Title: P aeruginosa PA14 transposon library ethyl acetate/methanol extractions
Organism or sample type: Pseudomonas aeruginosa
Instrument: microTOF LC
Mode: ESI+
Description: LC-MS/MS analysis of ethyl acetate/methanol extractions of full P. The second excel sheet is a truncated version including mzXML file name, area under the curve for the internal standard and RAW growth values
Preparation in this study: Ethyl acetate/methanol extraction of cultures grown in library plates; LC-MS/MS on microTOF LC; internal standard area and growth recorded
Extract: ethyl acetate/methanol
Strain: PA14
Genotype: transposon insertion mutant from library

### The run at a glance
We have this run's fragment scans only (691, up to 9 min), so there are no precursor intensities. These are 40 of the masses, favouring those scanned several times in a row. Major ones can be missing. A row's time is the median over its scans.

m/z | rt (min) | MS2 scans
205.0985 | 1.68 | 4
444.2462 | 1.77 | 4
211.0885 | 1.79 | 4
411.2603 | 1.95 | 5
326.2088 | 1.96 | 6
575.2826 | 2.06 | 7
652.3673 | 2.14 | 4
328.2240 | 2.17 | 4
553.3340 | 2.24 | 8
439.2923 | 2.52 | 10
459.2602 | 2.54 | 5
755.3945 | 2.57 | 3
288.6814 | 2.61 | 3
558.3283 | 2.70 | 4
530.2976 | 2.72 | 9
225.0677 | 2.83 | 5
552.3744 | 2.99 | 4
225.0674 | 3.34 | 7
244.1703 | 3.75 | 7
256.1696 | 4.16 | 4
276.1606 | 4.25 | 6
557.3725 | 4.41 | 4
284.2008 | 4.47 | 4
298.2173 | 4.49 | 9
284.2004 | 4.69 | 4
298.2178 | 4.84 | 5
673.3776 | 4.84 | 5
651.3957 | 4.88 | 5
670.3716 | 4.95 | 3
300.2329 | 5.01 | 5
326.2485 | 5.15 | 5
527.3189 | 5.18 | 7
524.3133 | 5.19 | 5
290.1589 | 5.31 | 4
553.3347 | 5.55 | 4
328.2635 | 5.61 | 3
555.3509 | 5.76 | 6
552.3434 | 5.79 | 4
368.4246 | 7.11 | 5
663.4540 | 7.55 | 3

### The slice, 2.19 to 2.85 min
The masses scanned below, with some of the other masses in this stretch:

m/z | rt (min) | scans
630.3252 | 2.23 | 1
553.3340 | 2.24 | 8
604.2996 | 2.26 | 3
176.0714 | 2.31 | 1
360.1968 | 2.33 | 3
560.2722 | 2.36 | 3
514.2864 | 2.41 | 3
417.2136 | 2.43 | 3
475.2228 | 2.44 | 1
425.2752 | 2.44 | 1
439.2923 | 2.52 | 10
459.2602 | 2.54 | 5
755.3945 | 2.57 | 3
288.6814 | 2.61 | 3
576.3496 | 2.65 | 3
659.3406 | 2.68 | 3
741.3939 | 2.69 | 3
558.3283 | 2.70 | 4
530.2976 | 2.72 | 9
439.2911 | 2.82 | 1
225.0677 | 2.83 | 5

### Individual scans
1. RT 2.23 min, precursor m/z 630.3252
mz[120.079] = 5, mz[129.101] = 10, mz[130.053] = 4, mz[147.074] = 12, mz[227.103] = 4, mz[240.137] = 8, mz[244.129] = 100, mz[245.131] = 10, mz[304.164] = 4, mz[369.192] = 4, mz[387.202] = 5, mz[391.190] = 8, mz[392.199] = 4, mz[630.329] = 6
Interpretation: C30H44N7O8+; most likely C30H43N7O8 as [M+H]+. No structure assigned. Likely class: Polypeptides.
Chance of each structure for C30H43N7O8 [M+H]+:
- NCCCCC(NC(=O)C1CCC(=O)N1)C(=O)NC(Cc1ccccc1)C(=O)N1CCCC1C(=O)NC(CCC(N)=O)C(=O)O (in silico) 23%
- none of these 77%

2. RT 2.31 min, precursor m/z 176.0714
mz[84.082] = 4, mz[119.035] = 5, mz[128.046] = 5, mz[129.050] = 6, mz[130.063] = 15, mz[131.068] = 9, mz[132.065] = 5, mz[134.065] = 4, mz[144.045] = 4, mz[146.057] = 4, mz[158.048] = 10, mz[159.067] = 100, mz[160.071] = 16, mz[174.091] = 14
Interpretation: C10H10NO2+; most likely C10H9NO2 as [M+H]+. No structure assigned.
Peaks:
- m/z 144.045 C9H6NO+ (CH4O lost)
Chance of each structure for C10H9NO2 [M+H]+:
- 6-Methoxyquinoline N-oxide, COc1ccc2c(ccc[n+]2[O-])c1 12%
- 2-hydroxy-3-methylisoquinolin-1-one, Cc1cc2ccccc2c(=O)n1O 4%
- Cc1cc(O)c2ccccc2[n+]1[O-] (in silico) 3%
- 2-methyl-1-oxidoquinolin-1-ium-8-ol, Cc1ccc2cccc(O)c2[n+]1[O-] 3%
- none of these 78%

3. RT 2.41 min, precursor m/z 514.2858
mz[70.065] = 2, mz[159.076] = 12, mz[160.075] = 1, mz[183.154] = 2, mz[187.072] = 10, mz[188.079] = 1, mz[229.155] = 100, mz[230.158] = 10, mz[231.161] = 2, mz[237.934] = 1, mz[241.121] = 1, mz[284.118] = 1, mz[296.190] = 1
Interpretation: Ion formula C23H40N5O8+; adduct and structure open.
Peaks:
- m/z 159.076 C6H11N2O3+
- m/z 187.072 C7H11N2O4+
- m/z 229.155 C11H21N2O3+

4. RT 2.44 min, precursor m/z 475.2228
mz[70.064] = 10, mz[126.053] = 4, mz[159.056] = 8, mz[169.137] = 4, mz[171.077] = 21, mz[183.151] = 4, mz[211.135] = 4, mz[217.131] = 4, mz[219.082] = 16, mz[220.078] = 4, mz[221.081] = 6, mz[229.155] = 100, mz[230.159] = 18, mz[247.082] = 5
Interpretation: Ion formula C20H35N4O7S+; adduct and structure open.
Peaks:
- m/z 70.064 C4H8N+
- m/z 159.056 C9H7N2O+
- m/z 171.077 C7H11N2O3+
- m/z 183.151 C10H19N2O+
- m/z 229.155 C11H21N2O3+

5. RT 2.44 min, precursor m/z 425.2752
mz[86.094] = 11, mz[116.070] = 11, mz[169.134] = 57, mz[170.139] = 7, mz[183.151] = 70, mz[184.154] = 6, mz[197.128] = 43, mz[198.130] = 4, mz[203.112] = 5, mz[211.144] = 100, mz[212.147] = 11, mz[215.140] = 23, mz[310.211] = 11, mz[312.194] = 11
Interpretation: C21H37N4O5+; most likely C21H36N4O5 as [M+H]+. No structure assigned.
Peaks:
- m/z 116.070 C5H10NO2+
- m/z 169.134 C9H17N2O+
- m/z 197.128 C10H17N2O2+
- m/z 203.112 C7H15N4O3+
- m/z 211.144 C11H19N2O2+
- m/z 215.140 C10H19N2O3+
- m/z 310.211 C16H28N3O3+
Chance of each structure for C21H36N4O5 [M+H]+:
- CC(C)CC(N)C(=O)N1CCCC1C(=O)NC(C(=O)N1CCCC1C(=O)O)C(C)C (in silico) 14%
- CCC(C)C(N)C(=O)N1CCCC1C(=O)NC(C(=O)N1CCCC1C(=O)O)C(C)C (in silico) 4%
- none of these 82%

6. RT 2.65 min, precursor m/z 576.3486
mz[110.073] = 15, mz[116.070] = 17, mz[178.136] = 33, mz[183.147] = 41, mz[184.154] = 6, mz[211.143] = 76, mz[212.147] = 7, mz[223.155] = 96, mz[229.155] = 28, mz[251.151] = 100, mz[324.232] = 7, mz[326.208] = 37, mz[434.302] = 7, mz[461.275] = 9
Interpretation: C28H46N7O6+; most likely C28H45N7O6 as [M+H]+. No structure assigned. Likely class: Polypeptides.
Peaks:
- m/z 184.154 C8H18N5+
- m/z 211.143 C11H19N2O2+
- m/z 229.155 C11H21N2O3+
- m/z 461.275 C24H37N4O5+

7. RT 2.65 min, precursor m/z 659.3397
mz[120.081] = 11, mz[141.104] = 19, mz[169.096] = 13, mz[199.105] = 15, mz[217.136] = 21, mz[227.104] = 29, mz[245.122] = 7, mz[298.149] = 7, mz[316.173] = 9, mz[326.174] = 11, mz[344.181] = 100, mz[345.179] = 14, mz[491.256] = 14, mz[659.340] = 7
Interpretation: C32H47N6O9+; most likely C32H46N6O9 as [M+H]+. No structure assigned. Likely class: Carboxylic acids and derivatives.
Peaks:
- m/z 120.081 C8H10N+
- m/z 169.096 C8H13N2O2+
- m/z 199.105 C4H15N4O5+
- m/z 217.136 C13H17N2O+
- m/z 659.340 C32H47N6O9+ precursor
Chance of each structure for C32H46N6O9 [M+H]+:
- CC(N)C(=O)N1CCCC1C(=O)NC(Cc1ccccc1)C(=O)N1CCCC1C(=O)NC(CCC(=O)O)C(=O)NC(C(=O)O)C(C)C (in silico) 22%
- none of these 78%

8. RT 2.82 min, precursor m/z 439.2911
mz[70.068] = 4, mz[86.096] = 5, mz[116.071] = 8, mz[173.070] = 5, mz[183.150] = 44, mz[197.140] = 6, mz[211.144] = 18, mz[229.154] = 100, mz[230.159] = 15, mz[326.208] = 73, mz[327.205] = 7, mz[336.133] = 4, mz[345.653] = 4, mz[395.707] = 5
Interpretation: C22H39N4O5+; most likely C22H38N4O5 as [M+H]+. No structure assigned. Likely class: Polypeptides.
Peaks:
- m/z 86.096 C5H12N+
- m/z 116.071 C5H10NO2+
- m/z 173.070 C10H9N2O+
- m/z 183.150 C10H19N2O+
- m/z 197.140 C9H17N4O+
- m/z 211.144 C11H19N2O2+
- m/z 229.154 C11H21N2O3+
Chance of each structure for C22H38N4O5 [M+H]+:
- CC(C)CC(N)C(=O)N1CCCC1C(=O)N1CCCC1C(=O)NC(CC(C)C)C(=O)O 13%
- CCC(C)C(N)C(=O)N1CCCC1C(=O)N1CCCC1C(=O)NC(CC(C)C)C(=O)O (in silico) 6%
- CCC(C)C(N)C(=O)N1CCCC1C(=O)N1CCCC1C(=O)NC(C(=O)O)C(C)CC (in silico) 5%
- CCC(C)C(NC(=O)C1CCCN1C(=O)C1CCCN1C(=O)C(N)CC(C)C)C(=O)O (in silico) 4%
- none of these 72%

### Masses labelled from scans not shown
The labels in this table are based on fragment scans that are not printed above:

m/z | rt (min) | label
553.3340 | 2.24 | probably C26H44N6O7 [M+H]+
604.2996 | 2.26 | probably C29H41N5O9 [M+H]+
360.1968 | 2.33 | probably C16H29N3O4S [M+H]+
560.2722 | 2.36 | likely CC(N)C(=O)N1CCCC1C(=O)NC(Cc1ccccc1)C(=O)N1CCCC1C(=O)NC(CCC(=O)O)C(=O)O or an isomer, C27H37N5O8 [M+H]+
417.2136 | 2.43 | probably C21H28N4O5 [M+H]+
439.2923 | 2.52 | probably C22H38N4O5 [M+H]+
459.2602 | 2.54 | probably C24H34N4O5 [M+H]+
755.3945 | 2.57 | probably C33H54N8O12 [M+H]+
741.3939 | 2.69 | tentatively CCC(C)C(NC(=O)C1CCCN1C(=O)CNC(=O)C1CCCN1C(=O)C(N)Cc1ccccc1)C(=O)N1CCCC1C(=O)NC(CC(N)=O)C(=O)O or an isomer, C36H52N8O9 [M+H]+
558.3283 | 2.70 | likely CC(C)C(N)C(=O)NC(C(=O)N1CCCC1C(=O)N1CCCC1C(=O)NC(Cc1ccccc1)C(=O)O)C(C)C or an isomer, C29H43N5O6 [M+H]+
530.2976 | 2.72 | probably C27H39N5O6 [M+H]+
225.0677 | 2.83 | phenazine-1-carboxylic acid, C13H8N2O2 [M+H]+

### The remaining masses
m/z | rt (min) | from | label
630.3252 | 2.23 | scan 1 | probably C30H43N7O8 [M+H]+
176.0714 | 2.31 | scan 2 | probably C10H9NO2 [M+H]+
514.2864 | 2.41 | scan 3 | C23H40N5O8+
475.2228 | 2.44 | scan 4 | C20H35N4O7S+
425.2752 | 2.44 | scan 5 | probably C21H36N4O5 [M+H]+
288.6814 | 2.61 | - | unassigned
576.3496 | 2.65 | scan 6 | probably C28H45N7O6 [M+H]+
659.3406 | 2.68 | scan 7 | probably C32H46N6O9 [M+H]+
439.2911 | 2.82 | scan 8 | probably C22H38N4O5 [M+H]+